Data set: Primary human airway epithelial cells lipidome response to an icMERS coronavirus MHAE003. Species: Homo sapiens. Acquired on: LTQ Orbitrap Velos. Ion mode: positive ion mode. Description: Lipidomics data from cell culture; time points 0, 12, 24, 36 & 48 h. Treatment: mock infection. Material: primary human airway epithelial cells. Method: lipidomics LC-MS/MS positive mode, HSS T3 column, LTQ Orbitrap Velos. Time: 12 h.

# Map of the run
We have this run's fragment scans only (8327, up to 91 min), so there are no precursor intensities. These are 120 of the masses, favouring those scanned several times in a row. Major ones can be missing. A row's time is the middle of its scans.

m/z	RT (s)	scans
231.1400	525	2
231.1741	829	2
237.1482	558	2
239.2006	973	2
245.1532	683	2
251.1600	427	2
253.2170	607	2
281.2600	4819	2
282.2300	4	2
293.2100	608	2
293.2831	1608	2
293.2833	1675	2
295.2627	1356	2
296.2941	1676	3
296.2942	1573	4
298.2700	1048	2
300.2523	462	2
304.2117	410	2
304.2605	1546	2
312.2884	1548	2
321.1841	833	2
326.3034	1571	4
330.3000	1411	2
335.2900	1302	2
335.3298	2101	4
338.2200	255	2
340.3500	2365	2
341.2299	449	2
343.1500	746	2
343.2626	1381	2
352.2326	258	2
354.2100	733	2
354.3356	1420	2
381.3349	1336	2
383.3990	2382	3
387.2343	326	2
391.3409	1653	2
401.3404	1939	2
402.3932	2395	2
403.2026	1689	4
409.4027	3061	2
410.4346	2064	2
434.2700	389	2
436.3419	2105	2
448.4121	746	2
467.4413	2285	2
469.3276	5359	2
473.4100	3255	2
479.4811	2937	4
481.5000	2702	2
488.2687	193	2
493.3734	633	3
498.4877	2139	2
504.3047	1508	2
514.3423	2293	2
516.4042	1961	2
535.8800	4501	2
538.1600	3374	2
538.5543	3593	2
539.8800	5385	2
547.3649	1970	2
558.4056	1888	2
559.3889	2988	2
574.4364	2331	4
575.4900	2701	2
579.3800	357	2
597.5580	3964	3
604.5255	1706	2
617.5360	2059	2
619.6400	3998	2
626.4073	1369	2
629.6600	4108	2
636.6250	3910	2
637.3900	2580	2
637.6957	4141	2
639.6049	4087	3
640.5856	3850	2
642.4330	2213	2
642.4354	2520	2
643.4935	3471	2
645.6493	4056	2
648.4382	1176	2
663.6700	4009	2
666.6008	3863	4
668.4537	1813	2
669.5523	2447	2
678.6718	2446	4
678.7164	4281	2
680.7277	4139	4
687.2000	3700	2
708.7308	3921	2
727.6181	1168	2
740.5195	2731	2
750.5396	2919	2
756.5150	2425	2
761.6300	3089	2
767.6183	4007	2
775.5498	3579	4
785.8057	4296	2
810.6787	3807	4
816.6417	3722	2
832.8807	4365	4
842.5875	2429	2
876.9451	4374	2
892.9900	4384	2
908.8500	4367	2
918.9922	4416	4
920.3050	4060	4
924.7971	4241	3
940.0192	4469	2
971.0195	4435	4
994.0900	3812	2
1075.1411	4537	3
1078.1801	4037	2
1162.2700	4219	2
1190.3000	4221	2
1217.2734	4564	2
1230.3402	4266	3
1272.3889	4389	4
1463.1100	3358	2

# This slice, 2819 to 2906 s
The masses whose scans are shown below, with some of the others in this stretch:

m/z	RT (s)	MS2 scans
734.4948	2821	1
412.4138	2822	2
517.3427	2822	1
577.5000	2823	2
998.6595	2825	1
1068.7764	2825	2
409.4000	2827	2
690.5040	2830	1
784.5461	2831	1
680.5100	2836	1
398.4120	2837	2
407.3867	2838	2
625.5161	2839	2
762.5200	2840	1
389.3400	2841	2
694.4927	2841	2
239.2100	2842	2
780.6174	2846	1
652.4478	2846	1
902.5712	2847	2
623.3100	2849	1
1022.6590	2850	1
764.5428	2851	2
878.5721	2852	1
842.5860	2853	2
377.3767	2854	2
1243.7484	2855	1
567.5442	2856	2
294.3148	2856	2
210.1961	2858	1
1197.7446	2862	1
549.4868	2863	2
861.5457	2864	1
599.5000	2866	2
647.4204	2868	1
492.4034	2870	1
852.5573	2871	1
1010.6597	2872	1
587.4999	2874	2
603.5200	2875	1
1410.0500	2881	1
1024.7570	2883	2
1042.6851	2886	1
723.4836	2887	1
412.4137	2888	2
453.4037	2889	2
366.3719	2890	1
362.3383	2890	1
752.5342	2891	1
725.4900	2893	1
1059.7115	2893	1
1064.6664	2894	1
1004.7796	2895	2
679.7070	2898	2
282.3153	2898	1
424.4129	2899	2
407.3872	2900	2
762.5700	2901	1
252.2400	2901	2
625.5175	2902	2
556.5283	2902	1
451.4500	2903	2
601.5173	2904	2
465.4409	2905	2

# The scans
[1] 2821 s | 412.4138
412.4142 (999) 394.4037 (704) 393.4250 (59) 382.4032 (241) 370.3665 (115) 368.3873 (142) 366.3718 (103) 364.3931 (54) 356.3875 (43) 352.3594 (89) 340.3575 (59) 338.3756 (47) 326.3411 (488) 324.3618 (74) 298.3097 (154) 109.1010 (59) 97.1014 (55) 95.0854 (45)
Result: Ion C26H54NO2+, likely [M+H]+ of C26H53NO2; structure open. (p = 0.82).
Annotated peaks:
  95.0854 C7H11+
  97.1014 C7H13+
  109.1010 C8H13+
  298.3097 C19H40NO+
  324.3618 C22H46N+ (C4H8O2 lost)
  326.3411 C21H44NO+ (C5H10O lost)
  338.3756 C23H48N+ (C3H6O2 lost)
  340.3575 C22H46NO+ (C4H8O lost)
  356.3875 C23H50NO+ (C3H4O lost)
  364.3931 C25H50N+ (CH4O2 lost)
  366.3718 C24H48NO+ (C2H6O lost)
  368.3873 C24H50NO+ (C2H4O lost)
  370.3665 C23H48NO2+ (C3H6 lost)
  382.4032 C25H52NO+ (CH2O lost)
  394.4037 C26H52NO+ (H2O lost)
  412.4142 precursor

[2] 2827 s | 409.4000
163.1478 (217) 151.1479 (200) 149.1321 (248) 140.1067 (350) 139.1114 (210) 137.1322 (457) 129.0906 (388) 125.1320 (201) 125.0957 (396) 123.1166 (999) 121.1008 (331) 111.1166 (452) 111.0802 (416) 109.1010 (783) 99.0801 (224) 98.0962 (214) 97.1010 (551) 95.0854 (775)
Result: Ion C27H53O2+, likely [M+H]+ of C27H52O2; structure open. (p = 0.93).
Annotated peaks:
  95.0854 C7H11+
  97.1010 C7H13+
  99.0801 C6H11O+
  109.1010 C8H13+
  111.0802 C7H11O+
  111.1166 C8H15+
  121.1008 C9H13+
  123.1166 C9H15+
  125.0957 C8H13O+
  125.1320 C9H17+
  129.0906 C7H13O2+
  137.1322 C10H17+
  139.1114 C9H15O+
  149.1321 C11H17+
  151.1479 C11H19+
  163.1478 C12H19+

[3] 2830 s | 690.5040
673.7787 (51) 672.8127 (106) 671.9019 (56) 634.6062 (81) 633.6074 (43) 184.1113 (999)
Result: Ion C37H73NO8P+, likely [M+H]+ of C37H72NO8P; structure open. (p = 0.77). Likely class: Glycerophospholipids.
Annotated peaks:
  184.1113 C13H14N+

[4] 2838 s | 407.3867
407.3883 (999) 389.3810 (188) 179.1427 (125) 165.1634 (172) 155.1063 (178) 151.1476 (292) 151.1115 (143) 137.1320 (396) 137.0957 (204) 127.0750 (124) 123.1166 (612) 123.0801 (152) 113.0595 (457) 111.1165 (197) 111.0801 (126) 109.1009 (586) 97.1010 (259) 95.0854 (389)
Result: Ion C27H51O2+, likely [M+H]+ of C27H50O2; structure open. (p = 0.91).
Annotated peaks:
  95.0854 C7H11+
  97.1010 C7H13+
  109.1009 C8H13+
  111.0801 C7H11O+
  111.1165 C8H15+
  113.0595 C6H9O2+
  123.0801 C8H11O+
  123.1166 C9H15+
  127.0750 C7H11O2+
  137.0957 C9H13O+
  137.1320 C10H17+
  151.1115 C10H15O+
  151.1476 C11H19+
  155.1063 C9H15O2+
  165.1634 C12H21+
  179.1427 C12H19O+
  407.3883 precursor
Chance of each structure for C27H50O2 [M+H]+:
  CCCCCCCCCCCCCCCCCCCCCCC1=CC(C)OC1=O (in silico) 0.07
  other 0.93

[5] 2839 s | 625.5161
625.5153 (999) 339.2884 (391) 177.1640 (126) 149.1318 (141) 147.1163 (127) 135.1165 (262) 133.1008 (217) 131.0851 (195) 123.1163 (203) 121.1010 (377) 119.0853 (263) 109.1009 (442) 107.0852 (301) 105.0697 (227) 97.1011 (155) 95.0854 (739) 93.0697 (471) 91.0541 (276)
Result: Ion C41H69O4+, likely [M+H-H2O]+ of C41H70O5; structure open. (p = 0.97).
Annotated peaks:
  91.0541 C7H7+
  93.0697 C7H9+
  95.0854 C7H11+
  97.1011 C7H13+
  105.0697 C8H9+
  107.0852 C8H11+
  109.1009 C8H13+
  119.0853 C9H11+
  121.1010 C9H13+
  123.1163 C9H15+
  131.0851 C10H11+
  133.1008 C10H13+
  135.1165 C10H15+
  147.1163 C11H15+
  149.1318 C11H17+
  177.1640 C13H21+
  339.2884 C21H39O3+
  625.5153 precursor

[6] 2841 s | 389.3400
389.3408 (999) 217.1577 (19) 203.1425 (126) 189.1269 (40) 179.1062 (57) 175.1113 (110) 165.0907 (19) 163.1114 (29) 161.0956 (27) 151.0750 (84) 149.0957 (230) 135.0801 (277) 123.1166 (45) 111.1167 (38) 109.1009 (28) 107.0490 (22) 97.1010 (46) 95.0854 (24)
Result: Tentative composition C26H45O2+. (p = 0.77).
Annotated peaks:
  95.0854 C7H11+
  97.1010 C7H13+
  107.0490 C7H7O+
  109.1009 C8H13+
  111.1167 C8H15+
  123.1166 C9H15+
  135.0801 C9H11O+
  149.0957 C10H13O+
  151.0750 C9H11O2+
  161.0956 C11H13O+
  163.1114 C11H15O+
  165.0907 C10H13O2+
  175.1113 C12H15O+
  179.1062 C11H15O2+
  189.1269 C13H17O+
  203.1425 C14H19O+
  217.1577 C15H21O+
  389.3408 precursor

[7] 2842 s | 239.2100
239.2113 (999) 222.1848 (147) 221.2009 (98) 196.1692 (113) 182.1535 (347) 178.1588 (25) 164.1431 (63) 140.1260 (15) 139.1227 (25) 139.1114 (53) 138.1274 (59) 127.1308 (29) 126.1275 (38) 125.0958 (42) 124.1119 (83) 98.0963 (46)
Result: Ion formula C14H27N2O+; adduct and structure open. (p = 0.95).
Annotated peaks:
  98.0963 C6H12N+
  124.1119 C8H14N+
  125.0958 C8H13O+
  126.1275 C8H16N+
  138.1274 C9H16N+
  139.1114 C9H15O+
  139.1227 C8H15N2+
  164.1431 C11H18N+ (C3H9NO lost)
  178.1588 C12H20N+ (C2H7NO lost)
  182.1535 C11H20NO+ (C3H7N lost)
  196.1692 C12H22NO+ (C2H5N lost)
  221.2009 C14H25N2+ (H2O lost)
  222.1848 C14H24NO+ (NH3 lost)
  239.2113 precursor

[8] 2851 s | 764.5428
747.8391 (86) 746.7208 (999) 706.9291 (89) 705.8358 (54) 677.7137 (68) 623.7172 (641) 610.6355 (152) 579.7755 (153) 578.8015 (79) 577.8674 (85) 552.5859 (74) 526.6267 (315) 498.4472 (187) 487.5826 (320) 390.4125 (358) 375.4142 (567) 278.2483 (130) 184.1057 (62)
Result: Tentative composition C40H79NO10P+. Much of the strong signal is not assigned to this ion.

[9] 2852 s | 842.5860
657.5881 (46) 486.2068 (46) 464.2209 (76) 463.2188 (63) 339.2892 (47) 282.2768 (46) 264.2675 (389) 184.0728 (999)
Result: Tentative composition C46H85NO10P+. This scan alone may not settle the call. (p = 0.71).
Annotated peaks:
  184.0728 C5H15NO4P+
  264.2675 C18H34N+
  282.2768 C18H36NO+
  339.2892 C21H39O3+

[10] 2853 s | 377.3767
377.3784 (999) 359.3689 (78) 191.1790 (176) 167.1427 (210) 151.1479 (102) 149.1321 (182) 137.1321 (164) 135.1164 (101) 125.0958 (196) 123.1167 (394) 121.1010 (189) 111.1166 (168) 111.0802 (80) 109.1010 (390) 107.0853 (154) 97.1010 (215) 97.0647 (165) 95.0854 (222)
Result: Tentative composition C26H49O+. (p = 0.81).
Annotated peaks:
  95.0854 C7H11+
  97.0647 C6H9O+
  97.1010 C7H13+
  107.0853 C8H11+
  109.1010 C8H13+
  111.0802 C7H11O+
  111.1166 C8H15+
  121.1010 C9H13+
  123.1167 C9H15+
  125.0958 C8H13O+
  135.1164 C10H15+
  137.1321 C10H17+
  149.1321 C11H17+
  151.1479 C11H19+
  167.1427 C11H19O+
  191.1790 C14H23+
  377.3784 precursor

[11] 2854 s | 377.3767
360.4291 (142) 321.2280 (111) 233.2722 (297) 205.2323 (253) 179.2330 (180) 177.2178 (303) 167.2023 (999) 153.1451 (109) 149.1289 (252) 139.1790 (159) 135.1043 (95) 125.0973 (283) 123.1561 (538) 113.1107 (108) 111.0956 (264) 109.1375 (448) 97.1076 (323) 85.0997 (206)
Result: Tentative composition C26H49O+. This scan alone may not settle the call. Much of the strong signal is not assigned to this ion.

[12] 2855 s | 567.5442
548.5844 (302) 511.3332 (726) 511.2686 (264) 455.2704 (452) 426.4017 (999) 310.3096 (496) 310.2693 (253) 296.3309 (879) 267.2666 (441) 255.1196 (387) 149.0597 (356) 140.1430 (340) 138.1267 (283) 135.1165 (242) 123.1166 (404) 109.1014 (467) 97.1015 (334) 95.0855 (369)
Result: Small ions: 140.1430 C9H18N+, 138.1267 C9H16N+, 135.1165 C10H15+, 123.1166 C9H15+, 109.1014 C8H13+, 97.1015 C7H13+, 95.0855 C7H11+.

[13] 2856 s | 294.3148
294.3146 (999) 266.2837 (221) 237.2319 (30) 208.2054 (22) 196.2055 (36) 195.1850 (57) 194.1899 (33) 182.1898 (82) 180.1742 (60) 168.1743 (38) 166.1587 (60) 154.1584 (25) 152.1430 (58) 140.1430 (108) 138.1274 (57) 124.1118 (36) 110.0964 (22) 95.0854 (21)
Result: Ion C20H40N+, likely [M+H]+ of C20H39N; structure open. (p = 0.77).
Annotated peaks:
  95.0854 C7H11+
  110.0964 C7H12N+
  124.1118 C8H14N+
  138.1274 C9H16N+
  140.1430 C9H18N+
  152.1430 C10H18N+
  154.1584 C10H20N+
  166.1587 C11H20N+
  168.1743 C11H22N+
  180.1742 C12H22N+
  182.1898 C12H24N+
  194.1899 C13H24N+
  196.2055 C13H26N+ (C7H14 lost)
  208.2054 C14H26N+ (C6H14 lost)
  266.2837 C18H36N+ (C2H4 lost)
  294.3146 precursor
Chance of each structure for C20H39N [M+H]+:
  6-pentadecyl-2,3,4,5-tetrahydropyridine, CCCCCCCCCCCCCCCC1=NCCCC1 0.15
  2-methyl-6-tetradecyl-2,3,4,5-tetrahydropyridine, CCCCCCCCCCCCCCC1=NC(C)CCC1 0.06
  other 0.79

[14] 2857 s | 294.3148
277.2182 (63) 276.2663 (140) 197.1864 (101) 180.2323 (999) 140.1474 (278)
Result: Tentative composition C20H40N+. This scan alone may not settle the call. Much of the strong signal is not assigned to this ion.

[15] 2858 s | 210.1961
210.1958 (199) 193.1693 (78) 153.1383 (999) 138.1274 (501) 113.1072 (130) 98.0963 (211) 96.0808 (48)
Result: Ion C12H24N3+, likely [M+H]+ of C12H23N3; structure open. (p = 0.85).
Annotated peaks:
  96.0808 C6H10N+
  98.0963 C6H12N+
  113.1072 C6H13N2+ (C6H11N lost)
  138.1274 C9H16N+ (C3H8N2 lost)
  153.1383 C9H17N2+ (C3H7N lost)
  193.1693 C12H21N2+ (NH3 lost)
  210.1958 precursor

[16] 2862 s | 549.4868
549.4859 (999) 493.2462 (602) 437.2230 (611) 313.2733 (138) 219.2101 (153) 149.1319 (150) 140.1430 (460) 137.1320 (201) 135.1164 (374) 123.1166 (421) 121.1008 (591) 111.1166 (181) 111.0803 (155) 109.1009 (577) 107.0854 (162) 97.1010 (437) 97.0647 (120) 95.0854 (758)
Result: Ion C35H65O4+, likely [M+H-H2O]+ of C35H66O5; structure open. (p = 0.88).
Annotated peaks:
  95.0854 C7H11+
  97.0647 C6H9O+
  97.1010 C7H13+
  107.0854 C8H11+
  109.1009 C8H13+
  111.0803 C7H11O+
  111.1166 C8H15+
  121.1008 C9H13+
  123.1166 C9H15+
  135.1164 C10H15+
  137.1320 C10H17+
  149.1319 C11H17+
  219.2101 C16H27+
  313.2733 C19H37O3+
  549.4859 precursor

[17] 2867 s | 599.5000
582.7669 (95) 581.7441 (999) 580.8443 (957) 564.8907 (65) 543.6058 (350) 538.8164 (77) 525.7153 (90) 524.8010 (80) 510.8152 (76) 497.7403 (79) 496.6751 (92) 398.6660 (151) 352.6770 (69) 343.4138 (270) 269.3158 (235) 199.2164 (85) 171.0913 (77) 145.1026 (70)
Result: Reads as inorganic or metal-containing ion. (p = 0.65)

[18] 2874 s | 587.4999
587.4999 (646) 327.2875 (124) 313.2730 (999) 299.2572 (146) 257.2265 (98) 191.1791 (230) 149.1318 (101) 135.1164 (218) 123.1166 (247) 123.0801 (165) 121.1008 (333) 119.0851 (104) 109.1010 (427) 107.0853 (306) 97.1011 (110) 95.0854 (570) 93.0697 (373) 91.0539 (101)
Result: Tentative composition C38H67O4+.
Annotated peaks:
  91.0539 C7H7+
  93.0697 C7H9+
  95.0854 C7H11+
  97.1011 C7H13+
  107.0853 C8H11+
  109.1010 C8H13+
  119.0851 C9H11+
  121.1008 C9H13+
  123.0801 C8H11O+
  123.1166 C9H15+
  135.1164 C10H15+
  149.1318 C11H17+
  191.1791 C14H23+
  257.2265 C19H29+
  299.2572 C18H35O3+
  313.2730 C19H37O3+
  327.2875 C20H39O3+
  587.4999 precursor

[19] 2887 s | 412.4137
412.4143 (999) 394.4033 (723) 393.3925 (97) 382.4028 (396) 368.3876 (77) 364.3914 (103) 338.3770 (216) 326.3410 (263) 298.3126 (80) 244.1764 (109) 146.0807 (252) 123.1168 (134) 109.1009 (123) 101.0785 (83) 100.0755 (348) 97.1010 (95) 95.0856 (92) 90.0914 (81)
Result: Ion C26H54NO2+, likely [M+H]+ of C26H53NO2; structure open. (p = 0.84).
Annotated peaks:
  90.0914 C4H12NO+
  95.0856 C7H11+
  97.1010 C7H13+
  100.0755 C5H10NO+
  109.1009 C8H13+
  123.1168 C9H15+
  326.3410 C21H44NO+ (C5H10O lost)
  338.3770 C23H48N+ (C3H6O2 lost)
  364.3914 C25H50N+ (CH4O2 lost)
  368.3876 C24H50NO+ (C2H4O lost)
  382.4028 C25H52NO+ (CH2O lost)
  394.4033 C26H52NO+ (H2O lost)
  412.4143 precursor

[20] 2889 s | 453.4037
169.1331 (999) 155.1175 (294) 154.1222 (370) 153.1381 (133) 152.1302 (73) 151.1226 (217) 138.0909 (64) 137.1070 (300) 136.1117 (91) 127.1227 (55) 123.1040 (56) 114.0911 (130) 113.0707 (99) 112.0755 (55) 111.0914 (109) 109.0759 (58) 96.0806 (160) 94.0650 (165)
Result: Ion C27H53N2O3+, likely [M+H]+ of C27H52N2O3; structure open. (p = 0.80).
Annotated peaks:
  94.0650 C6H8N+
  96.0806 C6H10N+
  109.0759 C6H9N2+
  111.0914 C6H11N2+
  112.0755 C6H10NO+
  113.0707 C5H9N2O+
  114.0911 C6H12NO+
  127.1227 C7H15N2+
  136.1117 C9H14N+
  137.1070 C8H13N2+
  138.0909 C8H12NO+
  151.1226 C9H15N2+
  153.1381 C9H17N2+
  154.1222 C9H16NO+
  155.1175 C8H15N2O+
  169.1331 C9H17N2O+

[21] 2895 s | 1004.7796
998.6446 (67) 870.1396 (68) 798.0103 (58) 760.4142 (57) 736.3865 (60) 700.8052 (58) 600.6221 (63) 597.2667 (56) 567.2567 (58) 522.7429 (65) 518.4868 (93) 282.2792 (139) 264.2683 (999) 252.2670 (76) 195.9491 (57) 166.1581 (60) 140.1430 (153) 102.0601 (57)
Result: Small ions: 166.1581 C11H20N+, 140.1430 C9H18N+.

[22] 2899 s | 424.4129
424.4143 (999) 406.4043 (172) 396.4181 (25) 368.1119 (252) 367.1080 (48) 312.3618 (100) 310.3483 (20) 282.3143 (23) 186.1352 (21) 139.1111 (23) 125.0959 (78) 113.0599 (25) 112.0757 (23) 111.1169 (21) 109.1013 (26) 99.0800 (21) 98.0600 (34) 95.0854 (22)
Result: Ion formula C27H54NO2+; adduct and structure open. This scan alone may not settle the call. (p = 0.91).
Annotated peaks:
  95.0854 C7H11+
  98.0600 C5H8NO+
  99.0800 C6H11O+
  109.1013 C8H13+
  111.1169 C8H15+
  112.0757 C6H10NO+
  113.0599 C6H9O2+
  125.0959 C8H13O+
  139.1111 C9H15O+
  282.3143 C19H40N+
  312.3618 C21H46N+
  396.4181 C26H54NO+ (CO lost)
  406.4043 C27H52NO+ (H2O lost)
  424.4143 precursor

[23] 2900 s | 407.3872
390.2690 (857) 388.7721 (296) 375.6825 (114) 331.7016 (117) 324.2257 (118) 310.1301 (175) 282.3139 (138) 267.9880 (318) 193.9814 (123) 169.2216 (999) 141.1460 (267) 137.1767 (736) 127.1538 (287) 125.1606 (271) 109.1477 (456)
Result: Ion formula C27H51O2+; adduct and structure open. This scan alone may not settle the call. Much of the strong signal is not assigned to this ion.

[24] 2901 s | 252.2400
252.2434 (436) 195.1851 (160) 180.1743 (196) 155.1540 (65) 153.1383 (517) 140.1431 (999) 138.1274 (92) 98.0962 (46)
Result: Ion C15H30N3+, likely [M+H]+ of C15H29N3; structure open. (p = 0.76).
Annotated peaks:
  98.0962 C6H12N+
  138.1274 C9H16N+
  140.1431 C9H18N+
  153.1383 C9H17N2+ (C6H13N lost)
  155.1540 C9H19N2+ (C6H11N lost)
  180.1743 C12H22N+ (C3H8N2 lost)
  195.1851 C12H23N2+ (C3H7N lost)
  252.2434 precursor

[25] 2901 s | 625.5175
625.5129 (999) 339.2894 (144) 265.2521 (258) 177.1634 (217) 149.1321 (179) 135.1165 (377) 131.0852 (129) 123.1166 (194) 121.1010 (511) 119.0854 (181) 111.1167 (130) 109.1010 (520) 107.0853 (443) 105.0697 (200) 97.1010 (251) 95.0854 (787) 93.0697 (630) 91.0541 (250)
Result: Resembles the [M+H-H2O]+ spectrum of DG 36:6 (m/z 595.4721); the precursor differs by +C2H6. Ion formula C41H69O4+. Treat the relationship as a lead only.
Annotated peaks:
  91.0541 C7H7+
  93.0697 C7H9+
  95.0854 C7H11+
  97.1010 C7H13+
  105.0697 C8H9+
  107.0853 C8H11+
  109.1010 C8H13+
  111.1167 C8H15+
  119.0854 C9H11+
  121.1010 C9H13+
  123.1166 C9H15+
  131.0852 C10H11+
  135.1165 C10H15+
  149.1321 C11H17+
  177.1634 C13H21+
  625.5129 precursor

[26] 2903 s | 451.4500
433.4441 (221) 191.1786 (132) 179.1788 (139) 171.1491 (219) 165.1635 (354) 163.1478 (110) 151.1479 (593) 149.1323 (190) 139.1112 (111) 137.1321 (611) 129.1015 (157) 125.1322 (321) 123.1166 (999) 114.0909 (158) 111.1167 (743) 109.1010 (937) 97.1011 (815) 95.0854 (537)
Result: Small ions: 165.1635 C12H21+, 163.1478 C12H19+, 151.1479 C11H19+, 149.1323 C11H17+, 137.1321 C10H17+, 125.1322 C9H17+, 123.1166 C9H15+, 111.1167 C8H15+, 109.1010 C8H13+, 97.1011 C7H13+, 95.0854 C7H11+.

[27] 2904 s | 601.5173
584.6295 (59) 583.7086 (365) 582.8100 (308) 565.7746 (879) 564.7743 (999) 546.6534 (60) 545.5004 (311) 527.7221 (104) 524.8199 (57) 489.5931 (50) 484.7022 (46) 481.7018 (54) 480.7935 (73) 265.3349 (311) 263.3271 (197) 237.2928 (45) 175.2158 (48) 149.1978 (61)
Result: Reads as inorganic or metal-containing ion. (p = 0.65)

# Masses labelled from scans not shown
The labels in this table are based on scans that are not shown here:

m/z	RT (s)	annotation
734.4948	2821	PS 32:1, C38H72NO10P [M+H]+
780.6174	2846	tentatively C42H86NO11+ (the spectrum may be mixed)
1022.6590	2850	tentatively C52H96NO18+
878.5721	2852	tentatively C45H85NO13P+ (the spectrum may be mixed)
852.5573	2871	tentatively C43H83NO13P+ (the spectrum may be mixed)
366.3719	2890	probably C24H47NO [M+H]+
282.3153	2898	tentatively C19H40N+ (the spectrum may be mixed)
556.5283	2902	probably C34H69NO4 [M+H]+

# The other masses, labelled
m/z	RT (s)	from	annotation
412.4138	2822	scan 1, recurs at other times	probably C26H53NO2 [M+H]+ (perhaps background, or a peak's tail)
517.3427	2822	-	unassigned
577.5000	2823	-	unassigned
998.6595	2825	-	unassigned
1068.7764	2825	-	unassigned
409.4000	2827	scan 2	probably C27H52O2 [M+H]+
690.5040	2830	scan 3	probably C37H72NO8P [M+H]+
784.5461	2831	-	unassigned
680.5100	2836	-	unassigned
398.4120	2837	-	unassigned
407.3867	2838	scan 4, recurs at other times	probably C27H50O2 [M+H]+ (perhaps background, or a peak's tail)
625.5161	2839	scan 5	probably C41H70O5 [M+H-H2O]+
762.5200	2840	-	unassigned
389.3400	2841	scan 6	tentatively C26H45O2+
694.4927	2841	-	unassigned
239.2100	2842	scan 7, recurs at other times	C14H27N2O+ (perhaps background, or a peak's tail)
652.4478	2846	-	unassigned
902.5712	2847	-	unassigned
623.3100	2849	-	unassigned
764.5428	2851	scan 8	tentatively C40H79NO10P+ (the spectrum may be mixed)
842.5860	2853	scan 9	tentatively C46H85NO10P+
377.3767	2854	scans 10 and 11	tentatively C26H49O+
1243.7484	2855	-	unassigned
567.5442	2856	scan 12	unassigned
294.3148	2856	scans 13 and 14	probably C20H39N [M+H]+
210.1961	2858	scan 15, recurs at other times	probably C12H23N3 [M+H]+ (perhaps background, or a peak's tail)
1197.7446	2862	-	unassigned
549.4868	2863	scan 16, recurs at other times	probably C35H66O5 [M+H-H2O]+ (perhaps background, or a peak's tail)
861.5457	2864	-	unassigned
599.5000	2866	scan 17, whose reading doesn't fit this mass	unassigned
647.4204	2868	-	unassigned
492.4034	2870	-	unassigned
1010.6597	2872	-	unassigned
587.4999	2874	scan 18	tentatively C38H67O4+
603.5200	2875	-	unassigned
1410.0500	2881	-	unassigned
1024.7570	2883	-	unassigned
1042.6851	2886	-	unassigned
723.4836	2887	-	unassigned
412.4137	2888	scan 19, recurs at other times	probably C26H53NO2 [M+H]+ (perhaps background, or a peak's tail)
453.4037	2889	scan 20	probably C27H52N2O3 [M+H]+
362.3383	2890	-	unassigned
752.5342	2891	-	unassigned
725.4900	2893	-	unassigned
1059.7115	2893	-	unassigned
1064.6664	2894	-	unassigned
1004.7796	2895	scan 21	unassigned
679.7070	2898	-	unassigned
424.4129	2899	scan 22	probably C27H54NO2+
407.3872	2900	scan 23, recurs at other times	probably C27H51O2+ (the spectrum may be mixed) (perhaps background, or a peak's tail)
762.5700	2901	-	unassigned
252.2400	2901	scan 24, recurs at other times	probably C15H29N3 [M+H]+ (perhaps background, or a peak's tail)
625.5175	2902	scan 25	C41H69O4+
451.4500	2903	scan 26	unassigned
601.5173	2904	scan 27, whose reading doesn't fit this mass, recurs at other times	unassigned (perhaps background, or a peak's tail)
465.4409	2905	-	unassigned